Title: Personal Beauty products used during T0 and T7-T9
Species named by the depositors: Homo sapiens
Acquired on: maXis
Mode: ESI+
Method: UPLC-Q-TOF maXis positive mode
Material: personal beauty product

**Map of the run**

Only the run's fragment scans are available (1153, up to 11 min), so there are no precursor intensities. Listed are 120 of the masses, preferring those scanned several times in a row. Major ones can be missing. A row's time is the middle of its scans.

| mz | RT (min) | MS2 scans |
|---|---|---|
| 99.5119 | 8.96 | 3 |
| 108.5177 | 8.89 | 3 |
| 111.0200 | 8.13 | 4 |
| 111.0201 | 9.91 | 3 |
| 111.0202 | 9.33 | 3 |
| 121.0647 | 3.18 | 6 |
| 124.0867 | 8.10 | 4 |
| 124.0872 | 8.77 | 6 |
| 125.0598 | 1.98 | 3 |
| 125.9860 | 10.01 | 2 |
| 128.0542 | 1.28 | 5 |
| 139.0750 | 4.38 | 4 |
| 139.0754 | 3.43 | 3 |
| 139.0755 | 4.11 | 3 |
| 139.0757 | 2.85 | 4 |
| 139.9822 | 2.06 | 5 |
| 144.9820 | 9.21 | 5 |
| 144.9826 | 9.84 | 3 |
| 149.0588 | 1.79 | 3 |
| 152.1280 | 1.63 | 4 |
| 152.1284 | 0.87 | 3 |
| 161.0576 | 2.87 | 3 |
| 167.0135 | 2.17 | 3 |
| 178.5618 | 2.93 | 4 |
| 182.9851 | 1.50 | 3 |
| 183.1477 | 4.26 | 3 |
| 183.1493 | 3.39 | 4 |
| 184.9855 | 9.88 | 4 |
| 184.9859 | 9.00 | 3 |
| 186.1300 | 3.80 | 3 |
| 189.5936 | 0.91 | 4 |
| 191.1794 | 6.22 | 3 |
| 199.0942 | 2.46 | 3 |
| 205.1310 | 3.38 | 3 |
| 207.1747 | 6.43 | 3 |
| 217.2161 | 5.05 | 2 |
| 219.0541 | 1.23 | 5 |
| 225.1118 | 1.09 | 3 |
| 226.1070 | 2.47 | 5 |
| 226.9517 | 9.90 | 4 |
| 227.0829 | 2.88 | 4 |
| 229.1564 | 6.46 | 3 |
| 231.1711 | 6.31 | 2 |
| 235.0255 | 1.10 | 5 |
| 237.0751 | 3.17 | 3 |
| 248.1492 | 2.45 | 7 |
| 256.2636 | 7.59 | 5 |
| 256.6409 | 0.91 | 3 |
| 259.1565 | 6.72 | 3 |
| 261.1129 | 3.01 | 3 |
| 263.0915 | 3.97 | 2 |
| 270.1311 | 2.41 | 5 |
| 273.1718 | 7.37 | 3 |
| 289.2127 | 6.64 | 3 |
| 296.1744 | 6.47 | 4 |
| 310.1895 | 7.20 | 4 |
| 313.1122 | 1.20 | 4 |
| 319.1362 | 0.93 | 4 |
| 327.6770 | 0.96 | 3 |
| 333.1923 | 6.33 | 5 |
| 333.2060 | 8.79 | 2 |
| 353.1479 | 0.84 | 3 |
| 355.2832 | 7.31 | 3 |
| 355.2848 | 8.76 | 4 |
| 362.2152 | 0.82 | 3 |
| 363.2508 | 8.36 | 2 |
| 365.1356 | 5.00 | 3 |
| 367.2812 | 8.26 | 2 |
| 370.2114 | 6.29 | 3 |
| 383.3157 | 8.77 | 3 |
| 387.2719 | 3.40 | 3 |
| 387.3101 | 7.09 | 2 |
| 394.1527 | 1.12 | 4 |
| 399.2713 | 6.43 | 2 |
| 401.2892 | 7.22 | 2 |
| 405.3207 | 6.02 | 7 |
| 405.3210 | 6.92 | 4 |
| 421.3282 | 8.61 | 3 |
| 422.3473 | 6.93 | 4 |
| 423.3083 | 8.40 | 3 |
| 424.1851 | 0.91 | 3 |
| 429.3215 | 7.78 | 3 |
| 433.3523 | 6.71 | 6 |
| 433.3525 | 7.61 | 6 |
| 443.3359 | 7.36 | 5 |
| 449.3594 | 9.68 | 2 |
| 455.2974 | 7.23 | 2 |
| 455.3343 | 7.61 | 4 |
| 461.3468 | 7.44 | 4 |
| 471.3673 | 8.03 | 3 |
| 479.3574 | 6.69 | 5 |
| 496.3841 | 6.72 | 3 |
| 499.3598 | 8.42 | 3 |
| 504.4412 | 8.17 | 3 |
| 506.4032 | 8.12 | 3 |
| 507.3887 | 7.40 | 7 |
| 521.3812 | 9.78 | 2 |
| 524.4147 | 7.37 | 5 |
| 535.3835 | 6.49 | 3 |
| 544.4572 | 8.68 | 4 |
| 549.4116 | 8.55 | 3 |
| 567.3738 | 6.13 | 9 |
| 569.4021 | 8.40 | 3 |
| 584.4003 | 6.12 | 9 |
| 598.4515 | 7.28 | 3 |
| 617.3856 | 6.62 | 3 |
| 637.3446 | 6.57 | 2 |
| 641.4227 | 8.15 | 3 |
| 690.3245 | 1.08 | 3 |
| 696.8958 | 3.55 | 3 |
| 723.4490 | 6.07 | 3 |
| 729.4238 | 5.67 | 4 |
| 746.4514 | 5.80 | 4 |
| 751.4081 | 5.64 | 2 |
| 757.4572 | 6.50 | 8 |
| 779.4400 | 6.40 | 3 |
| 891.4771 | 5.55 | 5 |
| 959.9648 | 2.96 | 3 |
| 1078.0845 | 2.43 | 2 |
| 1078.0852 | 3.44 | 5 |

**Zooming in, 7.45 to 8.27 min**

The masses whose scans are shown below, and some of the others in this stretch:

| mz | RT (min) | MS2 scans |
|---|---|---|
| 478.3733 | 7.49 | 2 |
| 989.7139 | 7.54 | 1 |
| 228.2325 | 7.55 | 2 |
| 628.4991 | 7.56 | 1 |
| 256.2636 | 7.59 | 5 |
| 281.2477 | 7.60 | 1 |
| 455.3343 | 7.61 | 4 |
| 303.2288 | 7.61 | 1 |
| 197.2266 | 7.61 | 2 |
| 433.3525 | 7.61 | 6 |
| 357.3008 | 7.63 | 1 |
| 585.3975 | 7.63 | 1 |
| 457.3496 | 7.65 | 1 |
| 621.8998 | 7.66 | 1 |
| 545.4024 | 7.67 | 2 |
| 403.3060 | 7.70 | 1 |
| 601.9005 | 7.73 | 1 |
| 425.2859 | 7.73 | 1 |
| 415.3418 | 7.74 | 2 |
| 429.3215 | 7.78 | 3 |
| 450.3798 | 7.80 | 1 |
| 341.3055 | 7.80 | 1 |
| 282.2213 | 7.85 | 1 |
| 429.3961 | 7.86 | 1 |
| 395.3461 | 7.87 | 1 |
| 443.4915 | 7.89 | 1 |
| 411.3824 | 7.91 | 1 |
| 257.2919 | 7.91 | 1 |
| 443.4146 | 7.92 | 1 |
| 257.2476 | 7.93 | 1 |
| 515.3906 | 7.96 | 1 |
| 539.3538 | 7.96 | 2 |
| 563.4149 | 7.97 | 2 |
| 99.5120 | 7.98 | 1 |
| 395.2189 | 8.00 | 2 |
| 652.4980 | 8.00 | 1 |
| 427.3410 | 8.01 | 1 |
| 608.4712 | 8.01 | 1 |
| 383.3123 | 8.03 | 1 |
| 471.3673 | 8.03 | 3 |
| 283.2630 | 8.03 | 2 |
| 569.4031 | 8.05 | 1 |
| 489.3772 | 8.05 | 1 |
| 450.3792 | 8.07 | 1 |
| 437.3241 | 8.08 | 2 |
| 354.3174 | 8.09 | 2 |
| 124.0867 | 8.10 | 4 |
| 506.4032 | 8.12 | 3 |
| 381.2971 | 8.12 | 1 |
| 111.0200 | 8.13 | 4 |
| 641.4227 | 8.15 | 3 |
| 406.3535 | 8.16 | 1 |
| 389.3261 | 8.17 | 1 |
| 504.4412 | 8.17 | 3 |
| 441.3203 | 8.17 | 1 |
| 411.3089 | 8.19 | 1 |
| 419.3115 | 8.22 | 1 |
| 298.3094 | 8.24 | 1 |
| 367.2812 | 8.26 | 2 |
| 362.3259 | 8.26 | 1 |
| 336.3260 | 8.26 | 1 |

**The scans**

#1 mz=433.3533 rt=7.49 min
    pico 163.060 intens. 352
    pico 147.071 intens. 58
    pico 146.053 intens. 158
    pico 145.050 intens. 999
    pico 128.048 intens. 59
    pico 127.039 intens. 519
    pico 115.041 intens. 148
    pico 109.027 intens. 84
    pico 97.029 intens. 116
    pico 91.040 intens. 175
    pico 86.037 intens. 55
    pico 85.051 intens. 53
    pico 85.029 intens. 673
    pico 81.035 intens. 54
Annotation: Ion C24H49O6+, likely [M+H]+ of C24H48O6; structure open. (p = 0.95). Likely class: Fatty Acyls.
Peaks: 85.029: C4H5O2+; 91.040: C3H7O3+; 97.029: C5H5O2+; 109.027: C6H5O2+; 127.039: C6H7O3+; 145.050: C6H9O4+; 163.060: C6H11O5+
Possible structures for C24H48O6 [M+H]+ (probability): Octadecyl D-glucoside, CCCCCCCCCCCCCCCCCCOC1OC(CO)C(O)C(O)C1O (0.17); 2-(hydroxymethyl)-6-(16-methylheptadecoxy)oxane-3,4,5-triol, CC(C)CCCCCCCCCCCCCCCOC1OC(CO)C(O)C(O)C1O (0.03); not listed (0.80)

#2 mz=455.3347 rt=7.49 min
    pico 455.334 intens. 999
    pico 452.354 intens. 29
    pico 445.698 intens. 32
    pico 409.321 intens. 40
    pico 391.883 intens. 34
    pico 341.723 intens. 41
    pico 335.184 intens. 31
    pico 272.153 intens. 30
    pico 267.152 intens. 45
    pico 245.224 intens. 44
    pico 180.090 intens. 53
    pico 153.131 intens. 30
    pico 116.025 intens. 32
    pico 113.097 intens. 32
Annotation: Comes out with scan 1, and together they fit one molecule, C24H48O6, as [M+H]+ there and [M+Na]+ here. The ion is then C24H48NaO6+.

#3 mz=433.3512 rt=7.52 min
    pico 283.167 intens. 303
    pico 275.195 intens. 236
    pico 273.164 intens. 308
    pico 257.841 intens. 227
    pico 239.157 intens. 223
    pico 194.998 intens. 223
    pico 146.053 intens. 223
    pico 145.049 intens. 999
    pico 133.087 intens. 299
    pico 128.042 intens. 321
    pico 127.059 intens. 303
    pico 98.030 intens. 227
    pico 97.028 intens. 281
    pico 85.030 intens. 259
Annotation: Ion formula C24H49O6+; adduct and structure open. This scan alone may not settle the call. Some main peaks are unassigned, so the spectrum may be mixed.

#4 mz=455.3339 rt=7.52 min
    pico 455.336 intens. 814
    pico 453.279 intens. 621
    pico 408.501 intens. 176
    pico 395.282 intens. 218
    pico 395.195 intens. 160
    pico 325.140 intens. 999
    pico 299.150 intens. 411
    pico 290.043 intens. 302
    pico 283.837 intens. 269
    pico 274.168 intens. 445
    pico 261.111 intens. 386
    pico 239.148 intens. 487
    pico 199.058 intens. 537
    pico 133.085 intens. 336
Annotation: Elutes with scan 1, and the two masses fit one molecule, C24H48O6, as [M+H]+ there and [M+Na]+ here. That would make the ion C24H48NaO6+.

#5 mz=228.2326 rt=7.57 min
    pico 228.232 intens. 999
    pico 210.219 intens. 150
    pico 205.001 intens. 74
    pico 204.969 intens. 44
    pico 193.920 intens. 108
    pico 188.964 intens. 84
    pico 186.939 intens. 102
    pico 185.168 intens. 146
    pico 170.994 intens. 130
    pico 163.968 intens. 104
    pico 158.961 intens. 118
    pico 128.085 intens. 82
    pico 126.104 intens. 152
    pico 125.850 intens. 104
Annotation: Ion formula probably C14H30NO+. This scan alone may not settle the call.

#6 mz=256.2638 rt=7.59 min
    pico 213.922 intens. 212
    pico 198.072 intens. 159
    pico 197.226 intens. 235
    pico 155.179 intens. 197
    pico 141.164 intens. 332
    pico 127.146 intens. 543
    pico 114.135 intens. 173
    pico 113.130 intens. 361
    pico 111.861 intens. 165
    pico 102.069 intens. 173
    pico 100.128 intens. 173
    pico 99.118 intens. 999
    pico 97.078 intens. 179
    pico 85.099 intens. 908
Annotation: Ion formula probably C16H34NO+. This scan alone may not settle the call. Some main peaks are unassigned, so the spectrum may be mixed.

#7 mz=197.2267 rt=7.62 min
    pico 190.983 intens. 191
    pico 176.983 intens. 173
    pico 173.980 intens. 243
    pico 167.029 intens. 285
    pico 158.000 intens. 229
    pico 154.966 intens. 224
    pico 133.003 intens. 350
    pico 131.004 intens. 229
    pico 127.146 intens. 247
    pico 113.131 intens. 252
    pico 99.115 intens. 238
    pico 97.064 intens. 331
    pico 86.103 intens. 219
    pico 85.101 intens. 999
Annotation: Ion formula probably C14H29+. Some main peaks are unassigned, so the spectrum may be mixed.

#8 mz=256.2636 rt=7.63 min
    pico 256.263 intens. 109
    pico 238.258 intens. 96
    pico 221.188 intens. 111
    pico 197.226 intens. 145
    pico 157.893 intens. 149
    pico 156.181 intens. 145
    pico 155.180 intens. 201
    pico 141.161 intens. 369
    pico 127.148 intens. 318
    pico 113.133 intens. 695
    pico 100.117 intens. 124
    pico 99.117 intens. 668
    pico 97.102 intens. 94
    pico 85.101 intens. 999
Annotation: Ion formula C16H34NO+; adduct and structure open. (p = 1.00).
Peaks: 85.101: C6H13+ loss of C10H21NO; 97.102: C7H13+ loss of C9H21NO; 99.117: C7H15+ loss of C9H19NO; 113.133: C8H17+ loss of C8H17NO; 127.148: C9H19+ loss of C7H15NO; 155.180: C11H23+ loss of C5H11NO; 197.226: C14H29+ loss of C2H5NO; 256.263: C16H34NO+ (precursor)

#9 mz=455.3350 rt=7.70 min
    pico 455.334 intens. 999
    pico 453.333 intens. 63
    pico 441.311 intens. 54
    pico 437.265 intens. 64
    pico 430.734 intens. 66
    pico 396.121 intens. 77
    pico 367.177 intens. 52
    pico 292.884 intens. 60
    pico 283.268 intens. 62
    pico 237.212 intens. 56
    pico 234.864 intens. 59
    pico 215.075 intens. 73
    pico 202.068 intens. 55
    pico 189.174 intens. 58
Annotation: This mass peaks at the same time as that of scan 1, and together they fit one molecule, C24H48O6, as [M+H]+ there and [M+Na]+ here. That would make the ion C24H48NaO6+.

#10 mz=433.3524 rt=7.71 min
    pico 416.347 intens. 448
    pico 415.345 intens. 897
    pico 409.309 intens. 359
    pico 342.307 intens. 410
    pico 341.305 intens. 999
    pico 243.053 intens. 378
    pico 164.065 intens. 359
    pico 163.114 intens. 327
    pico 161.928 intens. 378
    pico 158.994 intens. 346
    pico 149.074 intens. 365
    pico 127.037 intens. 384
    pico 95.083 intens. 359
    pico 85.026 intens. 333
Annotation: Ion formula probably C24H49O6+. Some main peaks are unassigned, so the spectrum may be mixed.

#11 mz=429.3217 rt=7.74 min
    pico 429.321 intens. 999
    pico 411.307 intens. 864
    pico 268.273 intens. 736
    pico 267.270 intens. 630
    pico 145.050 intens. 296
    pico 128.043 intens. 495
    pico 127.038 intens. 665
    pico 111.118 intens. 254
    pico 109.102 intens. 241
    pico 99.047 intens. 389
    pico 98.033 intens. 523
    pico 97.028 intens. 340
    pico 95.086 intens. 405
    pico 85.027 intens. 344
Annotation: Ion formula probably C24H45O6+.

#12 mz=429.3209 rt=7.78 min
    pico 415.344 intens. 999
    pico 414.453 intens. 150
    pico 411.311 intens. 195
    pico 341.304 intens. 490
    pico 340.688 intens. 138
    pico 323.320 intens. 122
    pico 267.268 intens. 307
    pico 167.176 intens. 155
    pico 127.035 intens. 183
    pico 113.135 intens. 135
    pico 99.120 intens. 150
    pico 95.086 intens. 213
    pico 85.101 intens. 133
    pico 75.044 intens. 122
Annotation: Ion formula probably C24H45O6+. Some main peaks are unassigned, so the spectrum may be mixed.

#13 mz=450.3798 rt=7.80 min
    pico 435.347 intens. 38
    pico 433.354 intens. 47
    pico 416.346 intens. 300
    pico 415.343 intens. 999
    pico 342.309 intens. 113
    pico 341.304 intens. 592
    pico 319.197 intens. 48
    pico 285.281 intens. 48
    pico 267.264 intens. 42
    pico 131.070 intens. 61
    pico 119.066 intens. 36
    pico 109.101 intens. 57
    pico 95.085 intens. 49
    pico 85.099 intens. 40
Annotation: Tentatively 3-(2,3-Dihydroxypropoxy)-2-hydroxypropyl stearate, CCCCCCCCCCCCCCCCCC(=O)OCC(O)COCC(O)CO or a related isomer (C24H48O6, [M+NH4]+). (p = 0.59). Likely class: Glycerolipids.
Peaks: 95.085: C7H11+; 109.101: C8H13+; 131.070: C6H11O3+; 285.281: C18H37O2+ loss of C6H15NO4; 341.304: C21H41O3+; 415.343: C24H47O5+ loss of H2O + NH3; 433.354: C24H49O6+ loss of NH3

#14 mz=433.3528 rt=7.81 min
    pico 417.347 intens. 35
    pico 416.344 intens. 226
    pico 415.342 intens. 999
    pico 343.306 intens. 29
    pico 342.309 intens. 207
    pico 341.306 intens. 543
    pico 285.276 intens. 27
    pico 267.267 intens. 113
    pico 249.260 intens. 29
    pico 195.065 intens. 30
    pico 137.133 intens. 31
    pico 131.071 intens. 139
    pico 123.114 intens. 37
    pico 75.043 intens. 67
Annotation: Tentatively 3-(2,3-Dihydroxypropoxy)-2-hydroxypropyl stearate, CCCCCCCCCCCCCCCCCC(=O)OCC(O)COCC(O)CO or a related isomer (C24H48O6, [M+H]+). (p = 0.52). Likely class: Glycerolipids.
Peaks: 75.043: C3H7O2+; 131.071: C6H11O3+; 267.267: C18H35O+ loss of C6H14O5; 341.306: C21H41O3+ loss of C3H8O3; 415.342: C24H47O5+ loss of H2O
Possible structures for C24H48O6 [M+H]+ (probability): 3-(2,3-Dihydroxypropoxy)-2-hydroxypropyl stearate, CCCCCCCCCCCCCCCCCC(=O)OCC(O)COCC(O)CO (0.34); CC(C)CCCCCCCCCCCCCCC(=O)OCC(O)COCC(O)CO (0.11); [2-(2,3-dihydroxypropoxy)-3-hydroxypropyl] octadecanoate, CCCCCCCCCCCCCCCCCC(=O)OCC(CO)OCC(O)CO (0.03); not listed (0.52)

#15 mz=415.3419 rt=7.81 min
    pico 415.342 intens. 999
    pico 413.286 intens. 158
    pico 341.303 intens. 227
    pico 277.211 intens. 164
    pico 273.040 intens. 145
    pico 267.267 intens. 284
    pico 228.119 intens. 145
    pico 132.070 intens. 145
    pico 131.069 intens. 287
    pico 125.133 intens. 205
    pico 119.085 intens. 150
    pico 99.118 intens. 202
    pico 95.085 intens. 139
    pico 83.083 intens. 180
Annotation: Appears at about the same time as scan 13, and together they fit one molecule, C24H48O6, as [M+NH4]+ there and [M+H-H2O]+ here. The ion is then C24H47O5+.

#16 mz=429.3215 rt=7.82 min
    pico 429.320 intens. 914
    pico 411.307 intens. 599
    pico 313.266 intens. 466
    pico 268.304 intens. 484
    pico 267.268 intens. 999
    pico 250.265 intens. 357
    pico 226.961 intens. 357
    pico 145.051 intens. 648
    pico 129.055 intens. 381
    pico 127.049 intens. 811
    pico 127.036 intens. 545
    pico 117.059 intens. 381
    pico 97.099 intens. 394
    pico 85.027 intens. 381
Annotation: Ion formula probably C24H45O6+. Some main peaks are unassigned, so the spectrum may be mixed.

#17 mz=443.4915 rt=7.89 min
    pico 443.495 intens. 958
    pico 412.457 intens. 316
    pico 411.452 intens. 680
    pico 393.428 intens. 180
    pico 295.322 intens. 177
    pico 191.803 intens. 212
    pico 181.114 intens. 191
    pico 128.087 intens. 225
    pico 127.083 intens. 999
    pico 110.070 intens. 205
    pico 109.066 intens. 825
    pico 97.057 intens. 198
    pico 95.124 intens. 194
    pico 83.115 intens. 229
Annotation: Small ions: 109.066 C7H9O+.

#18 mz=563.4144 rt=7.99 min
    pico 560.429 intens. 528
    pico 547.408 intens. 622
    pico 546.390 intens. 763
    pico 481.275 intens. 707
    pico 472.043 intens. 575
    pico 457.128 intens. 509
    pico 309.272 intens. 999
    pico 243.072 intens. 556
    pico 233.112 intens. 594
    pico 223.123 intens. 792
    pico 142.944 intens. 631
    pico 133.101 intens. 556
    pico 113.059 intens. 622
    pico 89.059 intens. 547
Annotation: Neutral losses: NH3 to 546.390. Small ions: 133.101 C10H13+, 89.059 C4H9O2+.

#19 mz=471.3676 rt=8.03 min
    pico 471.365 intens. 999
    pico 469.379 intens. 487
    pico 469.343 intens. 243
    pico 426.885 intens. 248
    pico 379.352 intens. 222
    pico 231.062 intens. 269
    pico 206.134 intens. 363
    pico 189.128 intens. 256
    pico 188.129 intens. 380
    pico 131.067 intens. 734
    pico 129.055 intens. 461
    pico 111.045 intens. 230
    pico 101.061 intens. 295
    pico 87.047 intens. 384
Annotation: Ion formula probably C27H51O6+. Some main peaks are unassigned, so the spectrum may be mixed.

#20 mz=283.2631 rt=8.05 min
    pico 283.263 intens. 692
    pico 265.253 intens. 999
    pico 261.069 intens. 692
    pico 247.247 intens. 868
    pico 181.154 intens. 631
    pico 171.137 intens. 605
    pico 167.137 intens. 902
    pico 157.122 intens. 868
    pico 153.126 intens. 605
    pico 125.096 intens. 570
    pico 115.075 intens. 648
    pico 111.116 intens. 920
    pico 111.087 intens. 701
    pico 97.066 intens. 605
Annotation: Ion formula C18H35O2+; adduct and structure open. Some main peaks are unassigned, so the spectrum may be mixed.

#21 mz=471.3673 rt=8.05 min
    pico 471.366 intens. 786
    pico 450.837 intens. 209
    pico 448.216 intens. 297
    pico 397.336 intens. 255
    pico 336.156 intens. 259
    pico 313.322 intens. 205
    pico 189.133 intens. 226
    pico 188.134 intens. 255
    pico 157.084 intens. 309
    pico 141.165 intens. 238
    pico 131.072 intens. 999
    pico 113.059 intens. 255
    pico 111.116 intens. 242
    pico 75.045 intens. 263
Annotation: Small ions: 141.165 C10H21+, 111.116 C8H15+, 75.045 C3H7O2+.

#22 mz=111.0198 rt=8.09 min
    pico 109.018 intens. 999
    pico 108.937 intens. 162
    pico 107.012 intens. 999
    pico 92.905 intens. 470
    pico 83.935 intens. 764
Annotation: Ion formula probably C2H8O3P+. This scan alone may not settle the call. Some main peaks are unassigned, so the spectrum may be mixed.

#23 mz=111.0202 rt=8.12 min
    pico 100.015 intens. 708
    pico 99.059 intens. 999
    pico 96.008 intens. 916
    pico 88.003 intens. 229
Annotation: Ion formula probably C2H8O3P+. This scan alone may not settle the call. Some main peaks are unassigned, so the spectrum may be mixed.

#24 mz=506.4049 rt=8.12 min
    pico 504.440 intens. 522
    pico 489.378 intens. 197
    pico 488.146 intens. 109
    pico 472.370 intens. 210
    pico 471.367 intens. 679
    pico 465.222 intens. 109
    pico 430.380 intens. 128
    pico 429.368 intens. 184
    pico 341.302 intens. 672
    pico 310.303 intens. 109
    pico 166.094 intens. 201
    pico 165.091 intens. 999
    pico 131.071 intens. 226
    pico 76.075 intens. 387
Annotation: Neutral losses: NH3 to 489.378, H2O + NH3 to 471.367. Small ions: 76.075 C3H10NO+.

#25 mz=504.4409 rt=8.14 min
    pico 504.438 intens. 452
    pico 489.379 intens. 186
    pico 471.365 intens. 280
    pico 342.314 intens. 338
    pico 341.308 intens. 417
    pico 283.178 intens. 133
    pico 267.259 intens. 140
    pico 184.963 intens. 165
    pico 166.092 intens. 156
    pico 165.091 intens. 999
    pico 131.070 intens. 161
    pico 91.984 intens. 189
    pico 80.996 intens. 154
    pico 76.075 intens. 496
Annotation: Small ions: 76.075 C3H10NO+. Formula candidates: C32H58NO3+ 0.31.

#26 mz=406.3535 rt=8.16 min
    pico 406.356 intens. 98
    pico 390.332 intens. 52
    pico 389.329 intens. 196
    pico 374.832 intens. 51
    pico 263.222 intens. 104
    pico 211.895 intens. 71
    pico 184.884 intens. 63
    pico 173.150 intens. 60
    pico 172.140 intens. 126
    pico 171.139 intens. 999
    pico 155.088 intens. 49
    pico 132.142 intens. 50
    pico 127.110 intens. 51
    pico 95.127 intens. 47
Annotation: Ion C22H48NO5+, likely [M+NH4]+ of C22H44O5; structure open. This scan alone may not settle the call. (p = 0.85).
Peaks: 171.139: C10H19O2+; 263.222: C14H31O4+ loss of C8H17NO; 389.329: C22H45O5+ loss of NH3; 406.356: C22H48NO5+ (precursor)
Possible structures for C22H44O5 [M+NH4]+ (probability): CCCCCCCCCCCCCCOCCOCCOCCOC(C)=O (in silico) (0.14); not listed (0.86)

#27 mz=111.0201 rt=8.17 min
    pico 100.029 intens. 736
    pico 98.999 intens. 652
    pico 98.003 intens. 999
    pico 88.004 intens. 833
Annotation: Ion formula probably C2H8O3P+. This scan alone may not settle the call. Some main peaks are unassigned, so the spectrum may be mixed.

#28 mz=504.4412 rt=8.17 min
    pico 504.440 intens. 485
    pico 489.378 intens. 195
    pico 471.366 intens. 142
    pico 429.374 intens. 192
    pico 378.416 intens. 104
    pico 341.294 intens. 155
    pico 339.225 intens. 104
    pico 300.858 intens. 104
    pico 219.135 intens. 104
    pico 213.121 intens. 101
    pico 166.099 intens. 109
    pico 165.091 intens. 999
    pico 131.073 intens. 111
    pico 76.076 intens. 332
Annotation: Ion formula probably C32H58NO3+. (p = 0.56).
Peaks: 76.076: C3H10NO+; 165.091: C10H13O2+; 429.374: C29H49O2+ loss of C3H9NO; 504.440: C32H58NO3+ (precursor)
Possible structures for C32H57NO3 [M+H]+ (probability): N-[2-(3,4-dimethoxyphenyl)ethyl]docosanamide, CCCCCCCCCCCCCCCCCCCCCC(=O)NCCc1ccc(OC)c(OC)c1 (0.10); not listed (0.90)

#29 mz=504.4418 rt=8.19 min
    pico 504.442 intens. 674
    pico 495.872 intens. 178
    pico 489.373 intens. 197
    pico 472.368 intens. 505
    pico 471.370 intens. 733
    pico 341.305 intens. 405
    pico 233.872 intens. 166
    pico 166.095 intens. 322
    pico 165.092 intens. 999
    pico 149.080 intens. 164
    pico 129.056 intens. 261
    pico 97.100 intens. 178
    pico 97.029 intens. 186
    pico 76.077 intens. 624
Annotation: Small ions: 97.100 C7H13+, 97.029 C5H5O2+, 76.077 C3H10NO+.

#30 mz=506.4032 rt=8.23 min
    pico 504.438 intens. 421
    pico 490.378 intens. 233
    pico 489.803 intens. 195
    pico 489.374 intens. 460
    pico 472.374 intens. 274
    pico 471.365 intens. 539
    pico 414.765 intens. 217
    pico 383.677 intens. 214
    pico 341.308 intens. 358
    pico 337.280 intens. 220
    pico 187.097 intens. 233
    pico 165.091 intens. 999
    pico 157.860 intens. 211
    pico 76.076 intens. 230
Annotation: Neutral losses: NH3 to 489.374, H2O + NH3 to 471.365. Small ions: 76.076 C3H10NO+. Formula candidates: C27H56NO7+ 0.43.

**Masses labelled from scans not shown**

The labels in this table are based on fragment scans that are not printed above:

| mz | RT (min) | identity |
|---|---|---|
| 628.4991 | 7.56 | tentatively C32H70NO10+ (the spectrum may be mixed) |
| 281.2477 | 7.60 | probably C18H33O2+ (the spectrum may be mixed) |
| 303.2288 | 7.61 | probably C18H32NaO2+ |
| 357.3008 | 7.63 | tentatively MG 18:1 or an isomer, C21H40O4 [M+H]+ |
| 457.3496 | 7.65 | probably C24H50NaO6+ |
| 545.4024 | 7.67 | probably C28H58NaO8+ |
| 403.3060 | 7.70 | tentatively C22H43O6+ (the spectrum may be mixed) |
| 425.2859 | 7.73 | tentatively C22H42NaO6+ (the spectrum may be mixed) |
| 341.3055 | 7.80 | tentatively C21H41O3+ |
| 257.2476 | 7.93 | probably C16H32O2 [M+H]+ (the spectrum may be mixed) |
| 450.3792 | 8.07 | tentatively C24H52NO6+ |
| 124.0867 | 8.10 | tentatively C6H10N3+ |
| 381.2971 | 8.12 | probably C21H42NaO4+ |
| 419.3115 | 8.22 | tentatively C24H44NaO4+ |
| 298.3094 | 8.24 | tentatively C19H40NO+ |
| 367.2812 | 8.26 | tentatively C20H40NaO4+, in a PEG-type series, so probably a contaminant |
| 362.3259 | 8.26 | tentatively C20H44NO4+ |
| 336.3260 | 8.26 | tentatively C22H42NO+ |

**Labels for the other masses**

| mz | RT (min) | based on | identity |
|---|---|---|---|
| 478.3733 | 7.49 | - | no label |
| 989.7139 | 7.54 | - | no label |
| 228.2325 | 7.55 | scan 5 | tentatively C14H30NO+ |
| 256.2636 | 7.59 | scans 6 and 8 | tentatively C16H34NO+ (the spectrum may be mixed) |
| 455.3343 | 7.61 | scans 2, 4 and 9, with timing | probably [M+Na]+ of the molecule that gives 433.3525 (C24H48O6), usually a lab contaminant |
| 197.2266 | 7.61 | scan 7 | tentatively C14H29+ (the spectrum may be mixed) |
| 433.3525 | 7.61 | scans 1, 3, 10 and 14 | tentatively 3-(2,3-Dihydroxypropoxy)-2-hydroxypropyl stearate or an isomer, C24H48O6 [M+H]+, usually a lab contaminant |
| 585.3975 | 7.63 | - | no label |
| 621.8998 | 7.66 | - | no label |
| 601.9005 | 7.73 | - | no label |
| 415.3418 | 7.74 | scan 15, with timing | probably [M+H-H2O]+ of the molecule that gives 450.3798 (C24H48O6), usually a lab contaminant |
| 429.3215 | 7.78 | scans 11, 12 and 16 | tentatively C24H45O6+ |
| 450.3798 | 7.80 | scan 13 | tentatively 3-(2,3-Dihydroxypropoxy)-2-hydroxypropyl stearate or an isomer, C24H48O6 [M+NH4]+, usually a lab contaminant |
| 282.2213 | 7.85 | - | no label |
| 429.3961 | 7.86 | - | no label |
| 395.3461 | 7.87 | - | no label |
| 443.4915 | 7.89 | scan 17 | no label |
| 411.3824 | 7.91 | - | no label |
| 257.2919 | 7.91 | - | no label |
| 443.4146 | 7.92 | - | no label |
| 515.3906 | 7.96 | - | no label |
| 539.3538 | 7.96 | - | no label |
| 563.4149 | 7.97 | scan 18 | no label |
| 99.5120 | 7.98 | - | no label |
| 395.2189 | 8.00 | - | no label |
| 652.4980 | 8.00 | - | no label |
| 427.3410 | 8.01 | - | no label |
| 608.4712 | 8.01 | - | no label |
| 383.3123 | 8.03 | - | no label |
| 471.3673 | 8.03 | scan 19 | tentatively C27H51O6+ (the spectrum may be mixed) |
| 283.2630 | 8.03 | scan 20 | probably C18H35O2+ (the spectrum may be mixed) |
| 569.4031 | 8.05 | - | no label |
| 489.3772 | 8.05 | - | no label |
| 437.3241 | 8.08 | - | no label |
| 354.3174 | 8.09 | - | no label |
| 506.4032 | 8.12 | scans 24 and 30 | no label |
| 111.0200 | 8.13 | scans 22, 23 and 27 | tentatively C2H8O3P+ (the spectrum may be mixed) |
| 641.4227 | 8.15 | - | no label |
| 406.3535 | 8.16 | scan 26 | probably C22H44O5 [M+NH4]+ |
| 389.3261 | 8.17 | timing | probably [M+H]+ of the molecule that gives 406.3535 (C22H44O5) |
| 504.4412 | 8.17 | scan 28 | tentatively C32H58NO3+ |
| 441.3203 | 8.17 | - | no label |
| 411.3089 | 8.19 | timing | probably [M+Na]+ of the molecule that gives 406.3535 (C22H44O5) |

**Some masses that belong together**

- At 7.61 min, 2 masses probably come from one molecule, tentatively 3-(2,3-Dihydroxypropoxy)-2-hydroxypropyl stearate or an isomer (C24H48O6), usually a lab contaminant: 433.3525 [M+H]+ and 455.3343 [M+Na]+.
- At 7.80 min, 2 masses probably come from one molecule, tentatively 3-(2,3-Dihydroxypropoxy)-2-hydroxypropyl stearate or an isomer (C24H48O6), usually a lab contaminant: 450.3798 [M+NH4]+ and 415.3418 [M+H-H2O]+.
- At 8.16 min, 3 masses probably come from one molecule, C22H44O5: 406.3535 [M+NH4]+, 389.3261 [M+H]+ and 411.3089 [M+Na]+.